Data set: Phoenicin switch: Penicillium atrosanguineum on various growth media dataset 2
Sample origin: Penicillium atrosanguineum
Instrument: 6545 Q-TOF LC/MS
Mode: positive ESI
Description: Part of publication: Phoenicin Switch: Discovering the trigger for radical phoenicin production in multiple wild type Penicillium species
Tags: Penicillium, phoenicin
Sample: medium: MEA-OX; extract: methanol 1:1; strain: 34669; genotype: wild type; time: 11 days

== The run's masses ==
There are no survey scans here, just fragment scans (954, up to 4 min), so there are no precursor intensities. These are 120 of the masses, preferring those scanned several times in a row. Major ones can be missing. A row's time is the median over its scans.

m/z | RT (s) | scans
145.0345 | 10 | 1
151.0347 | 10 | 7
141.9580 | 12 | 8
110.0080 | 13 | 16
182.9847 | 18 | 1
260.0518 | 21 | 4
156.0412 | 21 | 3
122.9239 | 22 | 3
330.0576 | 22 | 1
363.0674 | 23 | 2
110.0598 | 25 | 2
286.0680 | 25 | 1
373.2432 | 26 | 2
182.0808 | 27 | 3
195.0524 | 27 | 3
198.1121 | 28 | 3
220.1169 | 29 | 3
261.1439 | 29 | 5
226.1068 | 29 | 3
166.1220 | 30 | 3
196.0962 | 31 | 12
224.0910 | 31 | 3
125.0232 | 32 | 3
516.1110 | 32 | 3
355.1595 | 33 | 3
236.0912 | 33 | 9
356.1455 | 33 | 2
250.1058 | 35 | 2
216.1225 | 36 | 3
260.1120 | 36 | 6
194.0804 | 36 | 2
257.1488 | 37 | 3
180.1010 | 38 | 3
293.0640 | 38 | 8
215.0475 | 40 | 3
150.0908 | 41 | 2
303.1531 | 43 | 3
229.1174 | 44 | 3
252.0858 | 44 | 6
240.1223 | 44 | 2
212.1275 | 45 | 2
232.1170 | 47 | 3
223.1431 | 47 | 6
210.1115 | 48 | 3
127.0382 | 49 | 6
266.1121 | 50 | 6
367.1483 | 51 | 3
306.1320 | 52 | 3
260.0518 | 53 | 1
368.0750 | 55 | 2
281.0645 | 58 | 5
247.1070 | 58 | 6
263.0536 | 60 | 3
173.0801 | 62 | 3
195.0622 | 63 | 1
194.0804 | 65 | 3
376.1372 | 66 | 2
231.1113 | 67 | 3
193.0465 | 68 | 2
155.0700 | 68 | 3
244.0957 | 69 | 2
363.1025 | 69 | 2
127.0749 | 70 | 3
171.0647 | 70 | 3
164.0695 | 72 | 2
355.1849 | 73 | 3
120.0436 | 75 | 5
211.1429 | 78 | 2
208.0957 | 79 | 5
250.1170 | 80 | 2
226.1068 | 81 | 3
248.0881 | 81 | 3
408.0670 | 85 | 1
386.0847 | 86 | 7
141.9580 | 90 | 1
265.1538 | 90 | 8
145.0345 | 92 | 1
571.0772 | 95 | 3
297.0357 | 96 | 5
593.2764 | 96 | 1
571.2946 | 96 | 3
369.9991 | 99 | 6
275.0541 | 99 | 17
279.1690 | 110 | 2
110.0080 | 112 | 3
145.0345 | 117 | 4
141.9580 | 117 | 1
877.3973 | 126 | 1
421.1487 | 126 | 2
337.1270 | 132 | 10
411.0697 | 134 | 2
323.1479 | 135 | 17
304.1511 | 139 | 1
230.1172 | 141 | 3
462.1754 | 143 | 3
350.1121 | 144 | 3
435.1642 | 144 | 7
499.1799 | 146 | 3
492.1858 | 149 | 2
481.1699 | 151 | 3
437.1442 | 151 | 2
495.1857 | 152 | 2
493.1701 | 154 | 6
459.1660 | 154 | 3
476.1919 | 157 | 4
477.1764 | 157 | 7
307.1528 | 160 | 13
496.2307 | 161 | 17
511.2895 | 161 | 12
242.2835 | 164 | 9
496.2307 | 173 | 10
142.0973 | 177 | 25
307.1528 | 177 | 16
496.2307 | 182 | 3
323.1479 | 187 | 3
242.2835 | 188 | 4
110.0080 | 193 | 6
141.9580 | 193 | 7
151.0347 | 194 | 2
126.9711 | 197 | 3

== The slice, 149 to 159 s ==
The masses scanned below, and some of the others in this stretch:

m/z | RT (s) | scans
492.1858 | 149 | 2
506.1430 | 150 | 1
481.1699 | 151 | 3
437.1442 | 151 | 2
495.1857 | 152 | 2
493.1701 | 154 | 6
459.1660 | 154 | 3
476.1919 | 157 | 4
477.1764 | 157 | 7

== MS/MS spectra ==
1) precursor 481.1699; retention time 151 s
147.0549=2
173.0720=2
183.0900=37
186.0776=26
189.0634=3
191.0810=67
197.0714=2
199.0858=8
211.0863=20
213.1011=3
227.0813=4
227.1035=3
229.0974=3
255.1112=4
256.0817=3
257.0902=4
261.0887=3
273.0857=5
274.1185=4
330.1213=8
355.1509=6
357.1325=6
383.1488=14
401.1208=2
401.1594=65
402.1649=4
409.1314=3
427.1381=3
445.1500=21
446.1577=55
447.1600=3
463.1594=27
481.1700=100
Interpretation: C24H25N4O7+; most likely C24H24N4O7 as [M+H]+. No structure assigned. (p = 0.92).
Assigned peaks: 183.0900 = C12H11N2+; 191.0810 = C10H11N2O2+; 199.0858 = C12H11N2O+; 211.0863 = C13H11N2O+; 213.1011 = C13H13N2O+; 227.0813 = C13H11N2O2+; 229.0974 = C13H13N2O2+; 255.1112 = C15H15N2O2+; 256.0817 = C11H14NO6+; 273.0857 = C14H13N2O4+; 274.1185 = C14H16N3O3+; 330.1213 = C20H16N3O2+; 427.1381 = C24H19N4O4+ (loss of 3 H2O); 445.1500 = C24H21N4O5+ (loss of 2 H2O); 463.1594 = C24H23N4O6+ (loss of H2O); 481.1700 = C24H25N4O7+ (precursor)
Chance of each structure for C24H24N4O7 [M+H]+: 0.10 CC(O)c1nc2ccccc2c(=O)n1C(CC1(O)c2ccccc2N2C(=O)C(C)N(O)C21)C(=O)O (in silico); 0.90 other

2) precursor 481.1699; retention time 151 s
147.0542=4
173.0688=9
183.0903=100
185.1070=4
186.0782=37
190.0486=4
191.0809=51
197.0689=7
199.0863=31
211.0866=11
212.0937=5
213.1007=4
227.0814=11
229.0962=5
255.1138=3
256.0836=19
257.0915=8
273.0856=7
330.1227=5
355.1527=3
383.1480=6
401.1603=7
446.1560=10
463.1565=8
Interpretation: C24H25N4O7+; most likely C24H24N4O7 as [M+H]+. No structure assigned. A better scan would help confirm this. (p = 0.86).
Assigned peaks: 173.0688 = C10H9N2O+; 183.0903 = C12H11N2+; 190.0486 = C10H8NO3+; 191.0809 = C10H11N2O2+; 197.0689 = C12H9N2O+; 199.0863 = C12H11N2O+; 211.0866 = C13H11N2O+; 213.1007 = C13H13N2O+; 227.0814 = C13H11N2O2+; 229.0962 = C13H13N2O2+; 257.0915 = C14H13N2O3+; 273.0856 = C14H13N2O4+; 330.1227 = C20H16N3O2+; 463.1565 = C24H23N4O6+ (loss of H2O)

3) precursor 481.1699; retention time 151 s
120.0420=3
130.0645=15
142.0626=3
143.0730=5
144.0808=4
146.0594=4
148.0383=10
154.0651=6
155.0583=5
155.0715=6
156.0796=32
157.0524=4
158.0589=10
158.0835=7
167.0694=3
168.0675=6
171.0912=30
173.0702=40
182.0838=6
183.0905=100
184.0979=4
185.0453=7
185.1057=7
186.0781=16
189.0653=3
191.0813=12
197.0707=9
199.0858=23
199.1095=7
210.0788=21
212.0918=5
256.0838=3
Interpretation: Composition C24H25N4O7+; not identified further. A better scan would help confirm this. (p = 0.91).
Assigned peaks: 130.0645 = C9H8N+; 144.0808 = C10H10N+; 148.0383 = C8H6NO2+; 154.0651 = C11H8N+; 155.0583 = C10H7N2+; 155.0715 = C8H11O3+; 156.0796 = C11H10N+; 158.0589 = C10H8NO+; 171.0912 = C11H11N2+; 173.0702 = C10H9N2O+; 183.0905 = C12H11N2+; 185.1057 = C12H13N2+; 191.0813 = C10H11N2O2+; 197.0707 = C12H9N2O+; 199.0858 = C12H11N2O+; 212.0918 = C10H14NO4+

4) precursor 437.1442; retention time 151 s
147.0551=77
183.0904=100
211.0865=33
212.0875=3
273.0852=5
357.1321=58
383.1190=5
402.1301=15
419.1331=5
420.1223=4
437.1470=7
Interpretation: C22H21N4O6+; most likely C22H20N4O6 as [M+H]+. No structure assigned. (p = 0.98).
Assigned peaks: 147.0551 = C8H7N2O+; 183.0904 = C12H11N2+; 211.0865 = C13H11N2O+; 383.1190 = C20H19N2O6+ (loss of C2H2N2); 419.1331 = C22H19N4O5+ (loss of H2O); 420.1223 = C22H18N3O6+ (loss of NH3); 437.1470 = C22H21N4O6+ (precursor)
Chance of each structure for C22H20N4O6 [M+H]+: 0.19 CC1C(=O)N2c3ccccc3C(O)(CC(C(=O)O)n3cnc4ccccc4c3=O)C2N1O (in silico); 0.81 other

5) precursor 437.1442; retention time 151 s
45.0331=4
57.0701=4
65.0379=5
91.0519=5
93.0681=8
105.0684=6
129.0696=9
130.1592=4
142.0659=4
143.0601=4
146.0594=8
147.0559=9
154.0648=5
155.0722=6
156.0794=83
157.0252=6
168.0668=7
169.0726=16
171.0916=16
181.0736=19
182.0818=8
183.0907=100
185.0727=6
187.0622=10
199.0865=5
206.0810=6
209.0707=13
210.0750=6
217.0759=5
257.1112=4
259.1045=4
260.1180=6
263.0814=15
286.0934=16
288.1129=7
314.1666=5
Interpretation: C22H21N4O6+; most likely C22H20N4O6 as [M+H]+. No structure assigned. (p = 0.85).
Assigned peaks: 65.0379 = C5H5+; 93.0681 = C7H9+; 105.0684 = C8H9+; 129.0696 = C10H9+; 146.0594 = C9H8NO+; 147.0559 = C8H7N2O+; 154.0648 = C11H8N+; 156.0794 = C11H10N+; 157.0252 = C5H5N2O4+; 168.0668 = C8H10NO3+; 169.0726 = C6H9N4O2+; 171.0916 = C11H11N2+; 182.0818 = C9H12NO3+; 183.0907 = C12H11N2+; 199.0865 = C12H11N2O+; 206.0810 = C11H12NO3+; 209.0707 = C13H9N2O+; 217.0759 = C15H9N2+; 260.1180 = C17H14N3+; 263.0814 = C16H11N2O2+; 288.1129 = C18H14N3O+
Chance of each structure for C22H20N4O6 [M+H]+: 0.13 CC1C(=O)N2c3ccccc3C(O)(CC(C(=O)O)n3cnc4ccccc4c3=O)C2N1O (in silico); 0.03 O=C(O)C(CC1(O)c2ccccc2N2C(=O)C(CO)NC21)n1cnc2ccccc2c1=O (in silico); 0.84 other

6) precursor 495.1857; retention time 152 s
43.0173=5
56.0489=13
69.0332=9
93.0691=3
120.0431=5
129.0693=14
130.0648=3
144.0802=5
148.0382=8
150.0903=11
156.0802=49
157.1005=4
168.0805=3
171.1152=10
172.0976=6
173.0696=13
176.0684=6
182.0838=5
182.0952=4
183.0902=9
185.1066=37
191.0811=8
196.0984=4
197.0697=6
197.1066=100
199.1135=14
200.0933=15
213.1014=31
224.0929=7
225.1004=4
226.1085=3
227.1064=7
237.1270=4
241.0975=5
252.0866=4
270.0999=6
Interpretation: Ion formula probably C25H27N4O7+. A better scan would help confirm this. (p = 0.80).
Assigned peaks: 43.0173 = C2H3O+; 56.0489 = C3H6N+; 69.0332 = C4H5O+; 120.0431 = C7H6NO+; 129.0693 = C10H9+; 144.0802 = C10H10N+; 148.0382 = C8H6NO2+; 150.0903 = C9H12NO+; 156.0802 = C11H10N+; 157.1005 = C12H13+; 171.1152 = C13H15+; 172.0976 = C8H14NO3+; 173.0696 = C10H9N2O+; 182.0952 = C13H12N+; 183.0902 = C12H11N2+; 185.1066 = C12H13N2+; 191.0811 = C10H11N2O2+; 197.0697 = C12H9N2O+; 197.1066 = C13H13N2+; 213.1014 = C13H13N2O+; 224.0929 = C11H14NO4+; 227.1064 = C15H15O2+; 241.0975 = C14H13N2O2+; 270.0999 = C18H12N3+

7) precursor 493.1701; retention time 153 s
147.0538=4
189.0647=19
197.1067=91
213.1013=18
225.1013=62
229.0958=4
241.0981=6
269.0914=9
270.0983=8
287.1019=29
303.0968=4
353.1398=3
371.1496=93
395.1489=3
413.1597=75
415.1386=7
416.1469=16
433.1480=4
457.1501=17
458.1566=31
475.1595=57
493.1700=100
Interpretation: Neutral losses: H2O to 475.1595, 2 H2O to 457.1501. Ranked ion formulas (unconfirmed): C25H25N4O7+, score 0.16; C23H30N2O8P+, score 0.12.

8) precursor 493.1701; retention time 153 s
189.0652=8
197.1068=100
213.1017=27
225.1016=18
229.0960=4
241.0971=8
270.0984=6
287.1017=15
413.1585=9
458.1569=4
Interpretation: Formula C25H24N4O7 ([M+H]+), rings plus double bonds: 16. No structure assigned.
Assigned peaks: 189.0652 = C10H9N2O2+; 197.1068 = C13H13N2+; 213.1017 = C13H13N2O+; 225.1016 = C14H13N2O+; 241.0971 = C14H13N2O2+; 270.0984 = C12H16NO6+; 287.1017 = C15H15N2O4+

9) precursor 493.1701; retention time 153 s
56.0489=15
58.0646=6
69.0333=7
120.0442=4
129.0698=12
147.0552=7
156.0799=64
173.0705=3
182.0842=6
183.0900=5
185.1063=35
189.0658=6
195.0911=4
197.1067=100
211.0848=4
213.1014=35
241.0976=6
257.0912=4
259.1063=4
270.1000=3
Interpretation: Fragments with one fitting formula: 58.0646 C3H8N+, 56.0489 C3H6N+.

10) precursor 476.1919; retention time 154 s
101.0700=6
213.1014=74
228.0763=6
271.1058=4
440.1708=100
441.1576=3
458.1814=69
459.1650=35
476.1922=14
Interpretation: C25H26N5O5+; most likely C25H25N5O5 as [M+H]+. No structure assigned. (p = 0.94).
Assigned peaks: 101.0700 = C4H9N2O+; 213.1014 = C13H13N2O+; 228.0763 = C12H10N3O2+; 440.1708 = C25H22N5O3+ (loss of 2 H2O); 458.1814 = C25H24N5O4+ (loss of H2O); 459.1650 = C25H23N4O5+ (loss of NH3); 476.1922 = C25H26N5O5+ (precursor)
Chance of each structure for C25H25N5O5 [M+H]+: 0.19 CC1(C)NC2N(C1=O)c1ccccc1C2(O)CC1C(=O)NC(C)(O)c2nc3ccccc3c(=O)n21 (in silico); 0.81 other

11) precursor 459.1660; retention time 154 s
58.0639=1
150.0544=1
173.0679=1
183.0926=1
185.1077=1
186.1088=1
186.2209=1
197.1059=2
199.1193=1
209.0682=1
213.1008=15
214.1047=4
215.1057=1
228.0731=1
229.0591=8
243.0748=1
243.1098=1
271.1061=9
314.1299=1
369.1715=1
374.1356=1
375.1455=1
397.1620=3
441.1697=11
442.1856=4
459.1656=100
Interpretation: Comes out with scan 10, and the two masses fit one molecule, C25H25N5O5, as [M+H]+ there and [M+H-NH3]+ here. The ion is then C25H23N4O5+.
Assigned peaks: 58.0639 = C3H8N+; 150.0544 = C8H8NO2+; 185.1077 = C12H13N2+; 197.1059 = C13H13N2+; 213.1008 = C13H13N2O+; 229.0591 = C12H9N2O3+; 243.0748 = C13H11N2O3+; 369.1715 = C23H21N4O+ (loss of C2H2O4); 374.1356 = C23H20NO4+ (loss of C2H3N3O); 375.1455 = C21H19N4O3+ (loss of C4H4O2); 459.1656 = C25H23N4O5+ (precursor)
Chance of each structure: 0.14 CC(=O)c1nc2ccccc2c(=O)n1C1CC2(OC1=O)c1ccccc1N1C(=O)C(C)(C)NC12 as [M+H]+; 0.04 CC(=O)c1nc2ccccc2c(=O)n1C(CC1(O)c2ccccc2N2C(=O)C(C)(C)NC21)C(=O)O as [M+H-H2O]+; 0.82 other

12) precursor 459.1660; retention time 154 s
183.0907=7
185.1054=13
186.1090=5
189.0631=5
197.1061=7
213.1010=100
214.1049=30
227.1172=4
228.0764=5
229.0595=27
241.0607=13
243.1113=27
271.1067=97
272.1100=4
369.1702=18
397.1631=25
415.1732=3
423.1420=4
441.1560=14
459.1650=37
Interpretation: Elutes with scan 10, and the two masses fit one molecule, C25H25N5O5, as [M+H]+ there and [M+H-NH3]+ here. The ion is then C25H23N4O5+.
Assigned peaks: 183.0907 = C12H11N2+; 185.1054 = C12H13N2+; 197.1061 = C13H13N2+; 213.1010 = C13H13N2O+; 228.0764 = C12H10N3O2+; 229.0595 = C12H9N2O3+; 241.0607 = C13H9N2O3+; 243.1113 = C14H15N2O2+; 271.1067 = C15H15N2O3+; 369.1702 = C23H21N4O+ (loss of C2H2O4); 397.1631 = C24H21N4O2+ (loss of CH2O3); 423.1420 = C25H19N4O3+ (loss of 2 H2O); 441.1560 = C25H21N4O4+ (loss of H2O); 459.1650 = C25H23N4O5+ (precursor)
Chance of each structure: 0.14 CC(=O)c1nc2ccccc2c(=O)n1C1CC2(OC1=O)c1ccccc1N1C(=O)C(C)(C)NC12 as [M+H]+; 0.04 CC(=O)c1nc2ccccc2c(=O)n1C(CC1(O)c2ccccc2N2C(=O)C(C)(C)NC21)C(=O)O as [M+H-H2O]+; 0.82 other

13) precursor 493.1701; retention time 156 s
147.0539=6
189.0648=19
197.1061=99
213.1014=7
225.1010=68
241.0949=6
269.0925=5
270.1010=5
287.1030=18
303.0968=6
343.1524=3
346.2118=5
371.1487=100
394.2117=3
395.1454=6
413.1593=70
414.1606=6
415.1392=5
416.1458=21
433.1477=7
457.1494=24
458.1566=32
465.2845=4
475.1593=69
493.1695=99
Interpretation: Neutral losses: H2O to 475.1593, 2 H2O to 457.1494. Ranked ion formulas (unconfirmed): C23H30N2O8P+, score 0.20; C25H25N4O7+, score 0.19; C28H30ClN2O2S+, score 0.09.

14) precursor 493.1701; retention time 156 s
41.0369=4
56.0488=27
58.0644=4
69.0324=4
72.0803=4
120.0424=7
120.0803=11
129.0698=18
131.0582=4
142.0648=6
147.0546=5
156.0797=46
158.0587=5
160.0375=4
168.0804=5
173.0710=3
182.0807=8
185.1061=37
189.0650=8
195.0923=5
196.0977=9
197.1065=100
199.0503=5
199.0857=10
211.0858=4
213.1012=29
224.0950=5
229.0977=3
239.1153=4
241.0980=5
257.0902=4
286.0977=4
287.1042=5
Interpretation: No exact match. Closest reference: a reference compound, CC1(C)C(=O)N2c3ccccc3C(O)(CC(C(=O)O)n3cnc4ccccc4c3=O)C2N1O ([M+H]+ 451.1612), shifted by +42.0106 (+C2H2O). (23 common, 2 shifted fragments) Formula C25H24N4O7, [M+H]+. Treat the relationship as a lead only.
Assigned peaks: 56.0488 = C3H6N+; 69.0324 = C4H5O+; 129.0698 = C10H9+; 142.0648 = C10H8N+; 147.0546 = C8H7N2O+; 156.0797 = C11H10N+; 158.0587 = C10H8NO+; 168.0804 = C12H10N+; 182.0807 = C9H12NO3+; 185.1061 = C12H13N2+; 189.0650 = C10H9N2O2+; 195.0923 = C13H11N2+; 196.0977 = C10H14NO3+; 197.1065 = C13H13N2+; 211.0858 = C13H11N2O+; 213.1012 = C13H13N2O+; 286.0977 = C18H12N3O+

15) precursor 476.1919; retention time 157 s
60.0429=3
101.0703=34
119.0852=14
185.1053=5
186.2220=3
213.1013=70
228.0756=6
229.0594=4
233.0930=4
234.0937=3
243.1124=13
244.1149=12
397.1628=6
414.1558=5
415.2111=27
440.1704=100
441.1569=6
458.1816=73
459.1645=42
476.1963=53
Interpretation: C25H26N5O5+; most likely C25H25N5O5 as [M+H]+. No structure assigned. (p = 0.88). Class: Diazanaphthalenes.
Assigned peaks: 101.0703 = C4H9N2O+; 119.0852 = C9H11+; 185.1053 = C12H13N2+; 213.1013 = C13H13N2O+; 228.0756 = C12H10N3O2+; 229.0594 = C12H9N2O3+; 243.1124 = C14H15N2O2+; 244.1149 = C11H18NO5+; 397.1628 = C24H21N4O2+ (loss of CH5NO3); 414.1558 = C23H20N5O3+ (loss of C2H6O2); 440.1704 = C25H22N5O3+ (loss of 2 H2O); 441.1569 = C25H21N4O4+ (loss of H2O + NH3); 458.1816 = C25H24N5O4+ (loss of H2O); 459.1645 = C25H23N4O5+ (loss of NH3); 476.1963 = C25H26N5O5+ (precursor)
Chance of each structure for C25H25N5O5 [M+H]+: 0.19 CC1(C)NC2N(C1=O)c1ccccc1C2(O)CC1C(=O)NC(C)(O)c2nc3ccccc3c(=O)n21 (in silico); 0.81 other

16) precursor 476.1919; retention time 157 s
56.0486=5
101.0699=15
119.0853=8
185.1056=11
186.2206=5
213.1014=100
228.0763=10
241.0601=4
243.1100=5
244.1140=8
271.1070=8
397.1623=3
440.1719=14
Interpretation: C25H26N5O5+; most likely C25H25N5O5 as [M+H]+. No structure assigned. (p = 0.97).
Assigned peaks: 56.0486 = C3H6N+; 101.0699 = C4H9N2O+; 119.0853 = C9H11+; 185.1056 = C12H13N2+; 213.1014 = C13H13N2O+; 228.0763 = C12H10N3O2+; 244.1140 = C18H14N+; 271.1070 = C15H15N2O3+; 440.1719 = C25H22N5O3+ (loss of 2 H2O)
Chance of each structure for C25H25N5O5 [M+H]+: 0.15 CC1(C)NC2N(C1=O)c1ccccc1C2(O)CC1C(=O)NC(C)(O)c2nc3ccccc3c(=O)n21 (in silico); 0.85 other

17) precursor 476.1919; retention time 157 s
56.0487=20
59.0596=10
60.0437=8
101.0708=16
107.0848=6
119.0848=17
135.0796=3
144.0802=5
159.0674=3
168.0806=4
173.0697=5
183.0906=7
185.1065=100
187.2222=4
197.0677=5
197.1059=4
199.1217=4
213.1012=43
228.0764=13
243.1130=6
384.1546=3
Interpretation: C25H26N5O5+; most likely C25H25N5O5 as [M+H]+. No structure assigned. (p = 0.95).
Assigned peaks: 56.0487 = C3H6N+; 59.0596 = C2H7N2+; 60.0437 = C2H6NO+; 101.0708 = C4H9N2O+; 107.0848 = C8H11+; 119.0848 = C9H11+; 144.0802 = C10H10N+; 173.0697 = C10H9N2O+; 183.0906 = C12H11N2+; 185.1065 = C12H13N2+; 213.1012 = C13H13N2O+; 228.0764 = C12H10N3O2+; 243.1130 = C14H15N2O2+
Chance of each structure for C25H25N5O5 [M+H]+: 0.09 CC1(C)NC2N(C1=O)c1ccccc1C2(O)CC1C(=O)NC(C)(O)c2nc3ccccc3c(=O)n21 (in silico); 0.03 CC1C(=O)N2c3ccccc3C(O)(CC3C(=O)NC(C)(O)c4nc5ccccc5c(=O)n43)C2N1C (in silico); 0.88 other

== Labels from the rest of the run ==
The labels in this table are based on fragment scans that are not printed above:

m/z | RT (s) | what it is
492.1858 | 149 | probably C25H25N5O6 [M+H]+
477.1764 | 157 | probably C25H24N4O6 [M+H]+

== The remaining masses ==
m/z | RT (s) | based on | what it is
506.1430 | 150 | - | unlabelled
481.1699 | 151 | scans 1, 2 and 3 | probably C24H24N4O7 [M+H]+
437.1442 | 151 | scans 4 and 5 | probably C22H20N4O6 [M+H]+
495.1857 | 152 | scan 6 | tentatively C25H27N4O7+
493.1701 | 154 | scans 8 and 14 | probably C25H24N4O7 [M+H]+
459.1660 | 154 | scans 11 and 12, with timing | probably [M+H-NH3]+ of the molecule that gives 476.1919 (C25H25N5O5)
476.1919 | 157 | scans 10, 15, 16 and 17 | probably C25H25N5O5 [M+H]+

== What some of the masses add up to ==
- At 157 s, 2 masses probably come from one molecule, C25H25N5O5: 476.1919 [M+H]+ and 459.1660 [M+H-NH3]+.